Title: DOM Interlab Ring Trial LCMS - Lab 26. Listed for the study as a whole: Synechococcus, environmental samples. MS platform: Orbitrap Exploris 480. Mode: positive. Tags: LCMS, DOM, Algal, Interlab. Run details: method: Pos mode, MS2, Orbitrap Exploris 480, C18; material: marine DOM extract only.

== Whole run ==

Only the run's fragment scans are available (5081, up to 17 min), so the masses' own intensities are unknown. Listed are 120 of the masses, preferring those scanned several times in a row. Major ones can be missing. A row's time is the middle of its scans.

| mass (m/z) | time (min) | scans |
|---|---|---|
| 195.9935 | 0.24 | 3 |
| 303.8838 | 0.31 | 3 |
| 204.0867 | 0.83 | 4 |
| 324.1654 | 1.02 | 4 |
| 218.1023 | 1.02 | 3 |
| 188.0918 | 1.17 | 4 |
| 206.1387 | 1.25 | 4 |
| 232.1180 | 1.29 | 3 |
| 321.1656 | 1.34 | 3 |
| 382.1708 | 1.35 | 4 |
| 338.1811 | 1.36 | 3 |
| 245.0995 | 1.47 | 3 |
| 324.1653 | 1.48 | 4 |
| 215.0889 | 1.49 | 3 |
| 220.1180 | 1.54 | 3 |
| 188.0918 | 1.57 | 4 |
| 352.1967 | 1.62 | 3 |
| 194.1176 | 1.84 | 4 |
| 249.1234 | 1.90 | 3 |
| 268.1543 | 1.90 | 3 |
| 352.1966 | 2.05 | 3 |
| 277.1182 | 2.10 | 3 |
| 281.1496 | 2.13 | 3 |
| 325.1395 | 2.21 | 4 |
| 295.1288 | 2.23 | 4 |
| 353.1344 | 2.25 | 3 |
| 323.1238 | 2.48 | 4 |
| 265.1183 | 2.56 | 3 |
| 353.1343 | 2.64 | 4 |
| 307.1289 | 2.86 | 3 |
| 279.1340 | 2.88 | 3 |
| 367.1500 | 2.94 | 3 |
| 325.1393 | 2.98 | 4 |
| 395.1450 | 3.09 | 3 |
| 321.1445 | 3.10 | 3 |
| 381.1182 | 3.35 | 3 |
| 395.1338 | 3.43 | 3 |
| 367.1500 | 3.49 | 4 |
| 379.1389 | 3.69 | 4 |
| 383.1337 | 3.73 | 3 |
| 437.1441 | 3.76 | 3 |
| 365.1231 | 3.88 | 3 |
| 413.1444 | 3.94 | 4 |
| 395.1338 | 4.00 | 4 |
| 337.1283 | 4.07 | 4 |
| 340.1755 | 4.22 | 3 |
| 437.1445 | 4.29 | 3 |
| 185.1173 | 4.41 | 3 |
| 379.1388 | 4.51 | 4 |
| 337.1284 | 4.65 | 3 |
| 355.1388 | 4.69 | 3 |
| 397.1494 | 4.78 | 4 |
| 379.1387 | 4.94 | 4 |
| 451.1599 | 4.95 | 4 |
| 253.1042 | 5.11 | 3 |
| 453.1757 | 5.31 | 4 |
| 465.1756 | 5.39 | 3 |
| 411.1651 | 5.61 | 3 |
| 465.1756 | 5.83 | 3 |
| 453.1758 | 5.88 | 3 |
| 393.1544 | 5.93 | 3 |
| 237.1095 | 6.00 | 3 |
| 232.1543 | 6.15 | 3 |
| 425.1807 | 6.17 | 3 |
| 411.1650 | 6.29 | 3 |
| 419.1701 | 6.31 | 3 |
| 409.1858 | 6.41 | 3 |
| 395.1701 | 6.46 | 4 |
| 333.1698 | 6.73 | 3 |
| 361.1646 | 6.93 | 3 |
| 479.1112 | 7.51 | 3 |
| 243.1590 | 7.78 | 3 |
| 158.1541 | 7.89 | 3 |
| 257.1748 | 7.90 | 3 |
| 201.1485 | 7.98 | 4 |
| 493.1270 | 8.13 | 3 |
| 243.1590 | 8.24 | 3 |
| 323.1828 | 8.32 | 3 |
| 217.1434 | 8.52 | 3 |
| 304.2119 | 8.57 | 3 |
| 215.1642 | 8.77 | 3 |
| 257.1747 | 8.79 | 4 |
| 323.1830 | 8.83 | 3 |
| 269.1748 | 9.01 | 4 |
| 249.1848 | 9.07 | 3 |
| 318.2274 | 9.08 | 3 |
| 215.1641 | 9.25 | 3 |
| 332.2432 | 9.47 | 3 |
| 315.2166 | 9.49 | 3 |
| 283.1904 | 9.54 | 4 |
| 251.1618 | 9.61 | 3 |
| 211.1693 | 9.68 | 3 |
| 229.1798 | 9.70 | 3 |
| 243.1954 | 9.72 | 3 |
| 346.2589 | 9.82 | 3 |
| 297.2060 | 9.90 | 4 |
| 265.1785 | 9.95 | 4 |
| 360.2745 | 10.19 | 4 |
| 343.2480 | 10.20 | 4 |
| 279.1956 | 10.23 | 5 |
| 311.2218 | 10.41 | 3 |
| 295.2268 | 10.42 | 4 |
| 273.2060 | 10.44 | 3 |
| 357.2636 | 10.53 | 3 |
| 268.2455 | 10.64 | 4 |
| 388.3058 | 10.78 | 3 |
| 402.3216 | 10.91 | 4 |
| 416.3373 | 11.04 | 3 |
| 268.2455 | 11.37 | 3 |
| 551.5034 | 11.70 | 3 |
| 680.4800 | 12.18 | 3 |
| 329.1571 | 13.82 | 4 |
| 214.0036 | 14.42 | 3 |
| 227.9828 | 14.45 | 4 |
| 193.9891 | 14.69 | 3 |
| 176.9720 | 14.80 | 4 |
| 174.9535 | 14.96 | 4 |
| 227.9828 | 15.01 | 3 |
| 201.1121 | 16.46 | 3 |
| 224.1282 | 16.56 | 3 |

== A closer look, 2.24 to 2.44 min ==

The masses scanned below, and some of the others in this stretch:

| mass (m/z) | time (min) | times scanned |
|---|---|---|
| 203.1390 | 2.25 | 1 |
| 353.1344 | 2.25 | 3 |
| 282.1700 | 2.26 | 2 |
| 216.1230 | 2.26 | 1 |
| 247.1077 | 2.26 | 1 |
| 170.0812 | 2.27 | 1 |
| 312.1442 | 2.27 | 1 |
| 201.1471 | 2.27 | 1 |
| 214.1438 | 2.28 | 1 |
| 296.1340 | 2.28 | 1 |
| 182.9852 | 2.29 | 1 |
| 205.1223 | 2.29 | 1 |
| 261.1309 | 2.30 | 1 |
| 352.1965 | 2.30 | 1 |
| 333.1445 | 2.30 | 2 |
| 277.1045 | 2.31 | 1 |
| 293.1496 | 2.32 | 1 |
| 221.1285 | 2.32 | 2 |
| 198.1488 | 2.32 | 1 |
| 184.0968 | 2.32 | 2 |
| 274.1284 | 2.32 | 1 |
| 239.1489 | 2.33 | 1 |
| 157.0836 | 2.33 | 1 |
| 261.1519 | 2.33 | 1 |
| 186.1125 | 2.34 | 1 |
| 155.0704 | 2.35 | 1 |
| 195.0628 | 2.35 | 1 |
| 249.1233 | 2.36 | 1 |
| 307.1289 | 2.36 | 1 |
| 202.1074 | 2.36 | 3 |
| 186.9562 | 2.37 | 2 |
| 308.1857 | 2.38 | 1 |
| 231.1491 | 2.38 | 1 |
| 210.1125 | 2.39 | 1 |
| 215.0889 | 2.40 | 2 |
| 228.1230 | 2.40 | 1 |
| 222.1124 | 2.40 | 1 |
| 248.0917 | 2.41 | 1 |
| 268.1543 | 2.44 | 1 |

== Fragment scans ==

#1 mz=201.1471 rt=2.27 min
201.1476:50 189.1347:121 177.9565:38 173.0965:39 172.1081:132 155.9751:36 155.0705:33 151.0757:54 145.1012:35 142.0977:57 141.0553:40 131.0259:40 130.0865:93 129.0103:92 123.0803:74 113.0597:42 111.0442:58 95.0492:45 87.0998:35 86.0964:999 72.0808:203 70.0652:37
Low-mass fragments fit 172.1081 C7H14N3O2+, 142.0977 C6H12N3O+, 130.0865 C6H12NO2+.

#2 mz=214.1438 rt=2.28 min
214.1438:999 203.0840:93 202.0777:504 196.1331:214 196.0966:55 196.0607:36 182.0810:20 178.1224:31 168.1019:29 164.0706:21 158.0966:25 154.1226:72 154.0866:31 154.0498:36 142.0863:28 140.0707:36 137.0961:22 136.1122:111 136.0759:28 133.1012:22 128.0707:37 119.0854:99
Likely formula C11H19NO3 ([M+H]+, ion C11H20NO3+).

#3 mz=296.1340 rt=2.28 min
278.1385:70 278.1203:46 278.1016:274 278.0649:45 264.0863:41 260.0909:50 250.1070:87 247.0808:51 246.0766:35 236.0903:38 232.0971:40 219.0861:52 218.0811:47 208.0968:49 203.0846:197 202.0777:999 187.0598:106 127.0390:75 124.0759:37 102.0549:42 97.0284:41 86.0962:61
Ion formula probably C11H22NO8+. The call may need more than this one scan.

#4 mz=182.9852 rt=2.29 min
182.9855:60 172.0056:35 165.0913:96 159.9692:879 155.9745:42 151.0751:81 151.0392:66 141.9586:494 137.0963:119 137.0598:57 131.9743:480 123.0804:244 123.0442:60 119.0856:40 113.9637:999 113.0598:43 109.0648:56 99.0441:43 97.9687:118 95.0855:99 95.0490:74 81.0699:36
Reads as inorganic or metal-containing ion. A better scan would help confirm this. Estimated probability 0.78.

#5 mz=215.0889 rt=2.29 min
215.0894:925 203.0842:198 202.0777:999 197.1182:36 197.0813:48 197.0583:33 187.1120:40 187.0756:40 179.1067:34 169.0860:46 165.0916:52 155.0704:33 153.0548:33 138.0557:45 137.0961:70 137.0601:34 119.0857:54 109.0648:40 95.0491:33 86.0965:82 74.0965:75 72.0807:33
Unknown.

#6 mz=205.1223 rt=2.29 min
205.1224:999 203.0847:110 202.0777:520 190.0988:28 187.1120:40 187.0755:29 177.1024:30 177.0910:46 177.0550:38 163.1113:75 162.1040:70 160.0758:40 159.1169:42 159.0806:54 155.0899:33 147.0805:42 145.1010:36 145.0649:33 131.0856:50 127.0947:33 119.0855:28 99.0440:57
Composition C13H17O2+; not identified further.

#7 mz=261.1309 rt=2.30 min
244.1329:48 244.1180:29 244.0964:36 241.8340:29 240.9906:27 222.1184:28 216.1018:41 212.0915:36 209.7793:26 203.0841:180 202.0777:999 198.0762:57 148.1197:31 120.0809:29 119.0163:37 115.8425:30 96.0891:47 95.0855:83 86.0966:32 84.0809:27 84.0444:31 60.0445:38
Composition C10H22NaO6+; not identified further. This ion alone may not settle the call. Much of the strong signal is not assigned to this ion.

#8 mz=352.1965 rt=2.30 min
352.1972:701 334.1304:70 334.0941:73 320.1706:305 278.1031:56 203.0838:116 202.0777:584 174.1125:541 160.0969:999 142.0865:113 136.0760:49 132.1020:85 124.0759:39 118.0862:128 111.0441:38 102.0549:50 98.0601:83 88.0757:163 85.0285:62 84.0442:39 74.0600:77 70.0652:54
Likely formula C15H29NO8 ([M+H]+, ion C15H30NO8+). Estimated probability 0.74.
Peaks: m/z 70.0652 C4H8N+; m/z 74.0600 C3H8NO+; m/z 85.0285 C4H5O2+; m/z 88.0757 C4H10NO+; m/z 98.0601 C5H8NO+; m/z 102.0549 C4H8NO2+; m/z 118.0862 C5H12NO2+; m/z 132.1020 C6H14NO2+; m/z 136.0760 C8H10NO+; m/z 142.0865 C7H12NO2+; m/z 160.0969 C7H14NO3+; m/z 174.1125 C8H16NO3+; m/z 320.1706 C14H26NO7+ loss of CH4O; m/z 352.1972 C15H30NO8+ precursor

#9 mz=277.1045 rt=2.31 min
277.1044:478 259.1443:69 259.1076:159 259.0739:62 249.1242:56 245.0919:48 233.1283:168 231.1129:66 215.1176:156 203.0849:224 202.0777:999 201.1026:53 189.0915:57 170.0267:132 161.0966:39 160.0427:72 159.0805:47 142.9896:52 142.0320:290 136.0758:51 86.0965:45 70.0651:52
Low-mass fragments fit 136.0758 C8H10NO+, 70.0651 C4H8N+.

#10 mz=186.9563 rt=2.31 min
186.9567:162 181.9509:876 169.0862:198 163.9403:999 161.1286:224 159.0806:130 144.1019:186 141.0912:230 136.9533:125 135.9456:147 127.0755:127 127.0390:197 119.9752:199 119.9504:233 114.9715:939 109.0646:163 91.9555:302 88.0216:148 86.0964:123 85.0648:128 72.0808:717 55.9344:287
Reads as inorganic or metal-containing ion. Estimated probability 0.80.

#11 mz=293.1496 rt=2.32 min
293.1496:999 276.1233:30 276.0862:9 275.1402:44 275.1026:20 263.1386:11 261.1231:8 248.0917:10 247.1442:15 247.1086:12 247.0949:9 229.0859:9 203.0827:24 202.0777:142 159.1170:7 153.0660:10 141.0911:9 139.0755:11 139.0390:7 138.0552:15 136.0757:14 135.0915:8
Ion formula probably C15H21N2O4+. This ion alone may not settle the call.

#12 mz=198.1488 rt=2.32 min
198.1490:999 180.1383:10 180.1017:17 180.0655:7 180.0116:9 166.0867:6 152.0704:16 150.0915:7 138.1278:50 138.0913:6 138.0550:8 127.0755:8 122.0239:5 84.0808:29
Composition C11H20NO2+; not identified further. Estimated probability 0.96.
Peaks: m/z 84.0808 C5H10N+; m/z 127.0755 C7H11O2+ loss of C4H9N; m/z 138.0913 C8H12NO+ loss of C3H8O; m/z 138.1278 C9H16N+ loss of C2H4O2; m/z 150.0915 C9H12NO+; m/z 180.1383 C11H18NO+ loss of H2O; m/z 198.1490 C11H20NO2+ precursor
Chance of each structure for C11H19NO2 [M+H]+: O=C(O)CC1CCCN2CCCCC12, p=13%; other, p=87%

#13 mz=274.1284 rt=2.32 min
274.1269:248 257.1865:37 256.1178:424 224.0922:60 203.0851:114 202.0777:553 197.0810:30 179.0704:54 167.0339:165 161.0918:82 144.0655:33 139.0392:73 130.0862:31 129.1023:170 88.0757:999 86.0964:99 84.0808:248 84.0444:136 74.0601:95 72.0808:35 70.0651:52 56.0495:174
Ion formula probably C12H20NO6+. The call may need more than this one scan. Estimated probability 0.63.
Peaks: m/z 56.0495 C3H6N+; m/z 70.0651 C4H8N+; m/z 74.0601 C3H8NO+; m/z 84.0444 C4H6NO+; m/z 84.0808 C5H10N+; m/z 86.0964 C5H12N+; m/z 88.0757 C4H10NO+; m/z 139.0392 C7H7O3+; m/z 179.0704 C10H11O3+; m/z 224.0922 C11H14NO4+; m/z 256.1178 C12H18NO5+ loss of H2O; m/z 274.1269 C12H20NO6+ precursor

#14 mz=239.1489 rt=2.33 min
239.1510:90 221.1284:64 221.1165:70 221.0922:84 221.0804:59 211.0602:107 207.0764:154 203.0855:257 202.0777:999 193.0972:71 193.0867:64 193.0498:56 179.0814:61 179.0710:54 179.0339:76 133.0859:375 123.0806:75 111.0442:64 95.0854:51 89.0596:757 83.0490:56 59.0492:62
Composition C10H23O6+; not identified further. A better scan would help confirm this.

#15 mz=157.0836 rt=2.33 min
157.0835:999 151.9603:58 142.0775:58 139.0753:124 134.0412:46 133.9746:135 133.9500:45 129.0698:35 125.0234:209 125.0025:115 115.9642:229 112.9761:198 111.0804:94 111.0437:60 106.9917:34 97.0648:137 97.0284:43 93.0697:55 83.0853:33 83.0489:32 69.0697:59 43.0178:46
Ion formula probably C6H14NaO3+. The call may need more than this one scan.

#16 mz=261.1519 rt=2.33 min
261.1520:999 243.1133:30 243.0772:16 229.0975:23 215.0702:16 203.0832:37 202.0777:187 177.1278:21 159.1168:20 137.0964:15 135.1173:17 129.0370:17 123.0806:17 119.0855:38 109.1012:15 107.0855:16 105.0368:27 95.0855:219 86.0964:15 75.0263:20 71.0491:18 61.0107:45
Low-mass fragments fit 109.1012 C8H13+, 95.0855 C7H11+, 71.0491 C4H7O+.

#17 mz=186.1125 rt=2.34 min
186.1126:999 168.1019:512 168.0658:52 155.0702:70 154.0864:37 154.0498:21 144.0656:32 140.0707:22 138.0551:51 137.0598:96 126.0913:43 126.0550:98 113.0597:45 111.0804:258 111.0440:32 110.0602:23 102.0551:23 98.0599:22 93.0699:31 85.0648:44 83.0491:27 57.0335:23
Composition C9H16NO3+; not identified further. Estimated probability 1.00.
Peaks: m/z 57.0335 C3H5O+; m/z 83.0491 C5H7O+; m/z 85.0648 C5H9O+; m/z 93.0699 C7H9+ loss of C2H7NO3; m/z 98.0599 C5H8NO+ loss of C4H8O2; m/z 102.0551 C4H8NO2+ loss of C5H8O; m/z 110.0602 C6H8NO+ loss of C3H8O2; m/z 111.0440 C6H7O2+ loss of C3H9NO; m/z 111.0804 C7H11O+ loss of C2H5NO2; m/z 113.0597 C6H9O2+ loss of C3H7NO; m/z 126.0550 C6H8NO2+ loss of C3H8O; m/z 126.0913 C7H12NO+ loss of C2H4O2; m/z 137.0598 C8H9O2+; m/z 138.0551 C7H8NO2+; m/z 140.0707 C7H10NO2+ loss of C2H6O; m/z 144.0656 C6H10NO3+ loss of C3H6; m/z 154.0864 C8H12NO2+ loss of CH4O; m/z 155.0702 C8H11O3+ loss of CH5N; m/z 168.1019 C9H14NO2+ loss of H2O; m/z 186.1126 C9H16NO3+ precursor

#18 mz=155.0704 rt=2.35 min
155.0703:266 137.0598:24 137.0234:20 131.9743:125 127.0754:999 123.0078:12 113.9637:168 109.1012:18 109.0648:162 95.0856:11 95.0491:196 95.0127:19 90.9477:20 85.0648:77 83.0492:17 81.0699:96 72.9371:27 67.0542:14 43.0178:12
Composition C8H11O3+; not identified further. Estimated probability 0.99.
Peaks: m/z 81.0699 C6H9+ loss of C2H2O3; m/z 85.0648 C5H9O+ loss of C3H2O2; m/z 95.0491 C6H7O+ loss of C2H4O2; m/z 109.0648 C7H9O+ loss of CH2O2; m/z 127.0754 C7H11O2+ loss of CO; m/z 155.0703 C8H11O3+ precursor

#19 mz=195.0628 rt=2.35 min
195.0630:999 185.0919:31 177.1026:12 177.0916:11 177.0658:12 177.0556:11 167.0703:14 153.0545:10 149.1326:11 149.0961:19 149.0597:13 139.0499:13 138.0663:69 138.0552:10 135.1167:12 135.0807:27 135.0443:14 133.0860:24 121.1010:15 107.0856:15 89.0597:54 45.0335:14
Likely formula C8H12O4 ([M+Na]+, ion C8H12NaO4+).

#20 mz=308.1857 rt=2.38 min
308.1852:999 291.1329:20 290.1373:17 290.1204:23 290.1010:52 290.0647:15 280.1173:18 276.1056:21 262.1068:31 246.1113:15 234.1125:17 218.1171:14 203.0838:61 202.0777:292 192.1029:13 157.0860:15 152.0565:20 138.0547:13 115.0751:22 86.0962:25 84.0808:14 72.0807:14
Ion formula probably C17H26NO4+.

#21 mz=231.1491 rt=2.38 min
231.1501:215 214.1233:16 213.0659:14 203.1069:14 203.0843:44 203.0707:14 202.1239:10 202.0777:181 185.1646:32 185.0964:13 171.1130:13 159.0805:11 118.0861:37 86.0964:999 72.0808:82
Likely formula C14H18N2O ([M+H]+, ion C14H19N2O+). Estimated probability 0.87.
Peaks: m/z 72.0808 C4H10N+; m/z 86.0964 C5H12N+; m/z 231.1501 C14H19N2O+ precursor

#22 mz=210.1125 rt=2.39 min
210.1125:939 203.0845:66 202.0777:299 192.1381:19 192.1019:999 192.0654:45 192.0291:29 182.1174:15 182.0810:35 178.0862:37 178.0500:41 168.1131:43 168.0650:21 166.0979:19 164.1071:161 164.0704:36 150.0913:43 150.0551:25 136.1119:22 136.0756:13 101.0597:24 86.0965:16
Likely formula C11H15NO3 ([M+H]+, ion C11H16NO3+). Estimated probability 0.92.
Peaks: m/z 150.0913 C9H12NO+ loss of C2H4O2; m/z 164.1071 C10H14NO+ loss of CH2O2; m/z 192.1019 C11H14NO2+ loss of H2O; m/z 210.1125 C11H16NO3+ precursor

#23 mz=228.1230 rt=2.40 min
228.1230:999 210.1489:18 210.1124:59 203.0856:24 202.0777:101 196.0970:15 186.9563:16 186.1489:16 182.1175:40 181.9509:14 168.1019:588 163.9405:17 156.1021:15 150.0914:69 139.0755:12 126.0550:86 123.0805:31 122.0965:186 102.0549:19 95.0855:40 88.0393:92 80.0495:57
Likely formula C11H17NO4 ([M+H]+, ion C11H18NO4+). Estimated probability 0.70. Class: Carboxylic acids and derivatives.
Peaks: m/z 80.0495 C5H6N+; m/z 88.0393 C3H6NO2+; m/z 95.0855 C7H11+; m/z 122.0965 C8H12N+; m/z 126.0550 C6H8NO2+; m/z 150.0914 C9H12NO+ loss of C2H6O3; m/z 168.1019 C9H14NO2+ loss of C2H4O2; m/z 182.1175 C10H16NO2+ loss of CH2O2; m/z 210.1124 C11H16NO3+ loss of H2O; m/z 228.1230 C11H18NO4+ precursor

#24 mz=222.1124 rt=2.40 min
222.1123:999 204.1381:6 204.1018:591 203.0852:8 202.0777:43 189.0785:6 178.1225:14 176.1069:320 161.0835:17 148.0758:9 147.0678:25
Composition C12H16NO3+; not identified further. Estimated probability 1.00.
Peaks: m/z 176.1069 C11H14NO+ loss of CH2O2; m/z 204.1018 C12H14NO2+ loss of H2O; m/z 222.1123 C12H16NO3+ precursor

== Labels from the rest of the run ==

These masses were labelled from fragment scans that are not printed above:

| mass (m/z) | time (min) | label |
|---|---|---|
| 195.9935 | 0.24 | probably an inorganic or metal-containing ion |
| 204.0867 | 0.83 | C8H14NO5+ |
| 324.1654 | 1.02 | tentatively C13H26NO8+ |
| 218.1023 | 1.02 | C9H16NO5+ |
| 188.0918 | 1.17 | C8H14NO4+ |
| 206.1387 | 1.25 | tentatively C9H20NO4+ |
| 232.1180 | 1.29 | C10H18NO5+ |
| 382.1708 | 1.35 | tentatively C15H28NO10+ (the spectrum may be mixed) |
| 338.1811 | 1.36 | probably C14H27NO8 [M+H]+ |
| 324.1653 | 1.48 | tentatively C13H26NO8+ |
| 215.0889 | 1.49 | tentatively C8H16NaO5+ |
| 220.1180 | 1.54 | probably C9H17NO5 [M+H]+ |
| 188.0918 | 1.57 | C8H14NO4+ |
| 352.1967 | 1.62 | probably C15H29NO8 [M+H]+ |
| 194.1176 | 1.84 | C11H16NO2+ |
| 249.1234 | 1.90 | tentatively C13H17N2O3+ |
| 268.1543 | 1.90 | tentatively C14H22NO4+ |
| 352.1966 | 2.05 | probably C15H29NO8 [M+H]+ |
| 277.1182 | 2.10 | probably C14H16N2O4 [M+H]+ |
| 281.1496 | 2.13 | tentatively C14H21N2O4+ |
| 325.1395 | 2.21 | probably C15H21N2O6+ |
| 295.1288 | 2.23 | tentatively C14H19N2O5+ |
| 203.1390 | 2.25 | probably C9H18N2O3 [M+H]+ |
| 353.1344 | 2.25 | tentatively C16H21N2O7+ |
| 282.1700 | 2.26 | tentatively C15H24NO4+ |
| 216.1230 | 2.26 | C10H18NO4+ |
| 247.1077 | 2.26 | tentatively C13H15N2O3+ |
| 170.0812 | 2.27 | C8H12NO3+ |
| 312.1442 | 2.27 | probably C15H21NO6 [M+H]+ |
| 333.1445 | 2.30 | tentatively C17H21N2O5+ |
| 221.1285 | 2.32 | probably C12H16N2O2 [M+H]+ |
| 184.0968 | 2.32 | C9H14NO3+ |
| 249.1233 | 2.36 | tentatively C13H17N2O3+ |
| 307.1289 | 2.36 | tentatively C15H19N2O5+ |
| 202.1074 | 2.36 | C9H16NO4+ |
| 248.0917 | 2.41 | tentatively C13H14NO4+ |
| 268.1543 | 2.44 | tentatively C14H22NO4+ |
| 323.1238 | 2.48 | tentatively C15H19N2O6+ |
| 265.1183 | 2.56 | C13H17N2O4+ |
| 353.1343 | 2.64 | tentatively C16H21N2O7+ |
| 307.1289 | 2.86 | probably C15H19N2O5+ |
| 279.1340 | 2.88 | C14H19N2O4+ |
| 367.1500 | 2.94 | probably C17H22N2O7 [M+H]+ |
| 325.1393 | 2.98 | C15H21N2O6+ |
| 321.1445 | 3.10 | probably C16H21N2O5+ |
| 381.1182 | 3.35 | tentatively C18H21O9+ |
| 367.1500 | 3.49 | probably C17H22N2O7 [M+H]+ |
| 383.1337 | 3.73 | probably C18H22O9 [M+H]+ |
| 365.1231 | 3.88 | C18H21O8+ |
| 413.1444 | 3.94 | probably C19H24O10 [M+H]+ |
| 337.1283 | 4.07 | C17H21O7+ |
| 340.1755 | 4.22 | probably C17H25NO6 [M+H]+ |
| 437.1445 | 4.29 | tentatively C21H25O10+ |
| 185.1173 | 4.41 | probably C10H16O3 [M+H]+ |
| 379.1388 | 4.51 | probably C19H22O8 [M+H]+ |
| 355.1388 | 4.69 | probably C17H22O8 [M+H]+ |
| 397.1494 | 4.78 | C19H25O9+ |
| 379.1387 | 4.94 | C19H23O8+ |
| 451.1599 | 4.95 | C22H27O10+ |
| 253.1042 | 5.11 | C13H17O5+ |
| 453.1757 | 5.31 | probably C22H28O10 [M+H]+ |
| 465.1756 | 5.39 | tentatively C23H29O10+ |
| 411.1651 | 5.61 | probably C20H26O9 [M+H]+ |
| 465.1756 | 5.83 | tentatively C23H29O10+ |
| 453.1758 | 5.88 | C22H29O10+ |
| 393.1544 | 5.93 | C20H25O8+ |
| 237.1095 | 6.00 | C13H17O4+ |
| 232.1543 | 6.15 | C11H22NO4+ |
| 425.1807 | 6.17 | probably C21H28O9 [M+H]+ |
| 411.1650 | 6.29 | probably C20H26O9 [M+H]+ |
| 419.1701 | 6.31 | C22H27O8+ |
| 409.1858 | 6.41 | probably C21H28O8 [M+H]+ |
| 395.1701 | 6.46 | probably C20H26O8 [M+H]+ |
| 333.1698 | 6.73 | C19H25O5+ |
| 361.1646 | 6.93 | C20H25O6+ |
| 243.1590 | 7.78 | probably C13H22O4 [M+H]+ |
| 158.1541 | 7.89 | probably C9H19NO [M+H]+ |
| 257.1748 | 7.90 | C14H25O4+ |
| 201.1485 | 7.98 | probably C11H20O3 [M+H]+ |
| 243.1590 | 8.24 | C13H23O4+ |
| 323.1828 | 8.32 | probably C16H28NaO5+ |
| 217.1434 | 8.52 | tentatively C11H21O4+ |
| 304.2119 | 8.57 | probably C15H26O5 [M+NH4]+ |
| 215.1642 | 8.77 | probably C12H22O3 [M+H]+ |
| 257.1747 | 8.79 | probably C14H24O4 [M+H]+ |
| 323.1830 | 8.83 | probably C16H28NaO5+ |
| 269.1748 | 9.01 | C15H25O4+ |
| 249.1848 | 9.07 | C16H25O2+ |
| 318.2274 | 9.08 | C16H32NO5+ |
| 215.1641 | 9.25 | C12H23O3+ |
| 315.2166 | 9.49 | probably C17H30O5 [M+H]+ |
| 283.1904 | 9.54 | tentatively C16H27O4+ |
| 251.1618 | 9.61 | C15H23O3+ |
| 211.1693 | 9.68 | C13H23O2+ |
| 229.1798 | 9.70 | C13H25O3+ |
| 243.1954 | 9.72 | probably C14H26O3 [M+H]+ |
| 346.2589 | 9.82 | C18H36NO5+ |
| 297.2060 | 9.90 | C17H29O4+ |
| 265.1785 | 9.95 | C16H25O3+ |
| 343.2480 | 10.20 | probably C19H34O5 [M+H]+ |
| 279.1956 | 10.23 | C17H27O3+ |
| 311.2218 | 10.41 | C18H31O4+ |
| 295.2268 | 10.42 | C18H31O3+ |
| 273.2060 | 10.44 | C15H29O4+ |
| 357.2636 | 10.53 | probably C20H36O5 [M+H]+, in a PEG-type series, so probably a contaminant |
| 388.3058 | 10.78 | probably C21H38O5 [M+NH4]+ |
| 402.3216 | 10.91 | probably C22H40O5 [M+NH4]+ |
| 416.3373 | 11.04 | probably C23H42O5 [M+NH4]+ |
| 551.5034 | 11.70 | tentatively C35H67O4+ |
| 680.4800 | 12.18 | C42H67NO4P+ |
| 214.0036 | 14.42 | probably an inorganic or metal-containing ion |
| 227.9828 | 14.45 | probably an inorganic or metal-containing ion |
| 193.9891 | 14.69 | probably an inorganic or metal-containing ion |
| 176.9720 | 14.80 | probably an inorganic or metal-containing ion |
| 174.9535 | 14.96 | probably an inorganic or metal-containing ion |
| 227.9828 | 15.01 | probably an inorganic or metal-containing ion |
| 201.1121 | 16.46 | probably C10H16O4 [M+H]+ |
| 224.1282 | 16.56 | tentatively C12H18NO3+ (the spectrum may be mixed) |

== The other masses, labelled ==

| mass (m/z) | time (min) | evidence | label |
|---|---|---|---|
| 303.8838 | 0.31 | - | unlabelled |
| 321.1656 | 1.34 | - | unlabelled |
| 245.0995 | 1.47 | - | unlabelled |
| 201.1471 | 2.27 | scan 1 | unlabelled |
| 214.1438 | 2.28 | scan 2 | probably C11H19NO3 [M+H]+ |
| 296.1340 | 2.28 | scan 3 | tentatively C11H22NO8+ |
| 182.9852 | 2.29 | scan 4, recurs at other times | probably an inorganic or metal-containing ion (perhaps background, or a peak's tail) |
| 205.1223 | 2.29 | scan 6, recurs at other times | probably C13H17O2+ (perhaps background, or a peak's tail) |
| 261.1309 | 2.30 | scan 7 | probably C10H22NaO6+ (the spectrum may be mixed) |
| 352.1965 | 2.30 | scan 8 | probably C15H29NO8 [M+H]+ |
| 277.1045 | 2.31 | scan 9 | unlabelled |
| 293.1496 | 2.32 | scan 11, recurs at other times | tentatively C15H21N2O4+ (perhaps background, or a peak's tail) |
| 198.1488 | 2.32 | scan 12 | C11H20NO2+ |
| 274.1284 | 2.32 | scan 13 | tentatively C12H20NO6+ |
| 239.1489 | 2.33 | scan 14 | probably C10H23O6+ |
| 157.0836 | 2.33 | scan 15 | tentatively C6H14NaO3+ |
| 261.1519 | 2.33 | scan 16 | unlabelled |
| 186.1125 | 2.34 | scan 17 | C9H16NO3+ |
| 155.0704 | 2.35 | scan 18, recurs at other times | C8H11O3+ (perhaps background, or a peak's tail) |
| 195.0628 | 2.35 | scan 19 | probably C8H12O4 [M+Na]+ |
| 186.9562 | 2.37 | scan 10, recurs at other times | probably an inorganic or metal-containing ion (perhaps background, or a peak's tail) |
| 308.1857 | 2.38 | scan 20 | tentatively C17H26NO4+ |
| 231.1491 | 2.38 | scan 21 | probably C14H18N2O [M+H]+ |
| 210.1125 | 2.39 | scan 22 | probably C11H15NO3 [M+H]+ |
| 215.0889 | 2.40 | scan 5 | unlabelled |
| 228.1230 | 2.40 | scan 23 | probably C11H17NO4 [M+H]+ |
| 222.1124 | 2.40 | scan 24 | C12H16NO3+ |
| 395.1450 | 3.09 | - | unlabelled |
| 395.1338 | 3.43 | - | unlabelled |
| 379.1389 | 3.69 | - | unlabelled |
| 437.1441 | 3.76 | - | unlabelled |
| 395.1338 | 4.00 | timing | probably [M+H-H2O]+ of the molecule that gives 413.1444 (C19H24O10) |
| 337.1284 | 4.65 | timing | probably [M+H-H2O]+ of the molecule that gives 355.1388 (C17H22O8) |
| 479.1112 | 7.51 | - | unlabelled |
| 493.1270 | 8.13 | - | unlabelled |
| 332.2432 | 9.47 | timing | probably [M+NH4]+ of the molecule that gives 315.2166 (C17H30O5) |
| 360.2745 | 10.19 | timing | probably [M+NH4]+ of the molecule that gives 343.2480 (C19H34O5) |
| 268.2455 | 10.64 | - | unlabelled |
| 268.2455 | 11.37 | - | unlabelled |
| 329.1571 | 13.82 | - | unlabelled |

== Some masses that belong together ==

- At 3.94 min, 2 masses probably come from one molecule, C19H24O10: 413.1444 [M+H]+ and 395.1338 [M+H-H2O]+.
- At 4.69 min, 2 masses probably come from one molecule, C17H22O8: 355.1388 [M+H]+ and 337.1284 [M+H-H2O]+.
- At 9.49 min, 2 masses probably come from one molecule, C17H30O5: 315.2166 [M+H]+ and 332.2432 [M+NH4]+.
- At 10.20 min, 2 masses probably come from one molecule, C19H34O5: 343.2480 [M+H]+ and 360.2745 [M+NH4]+.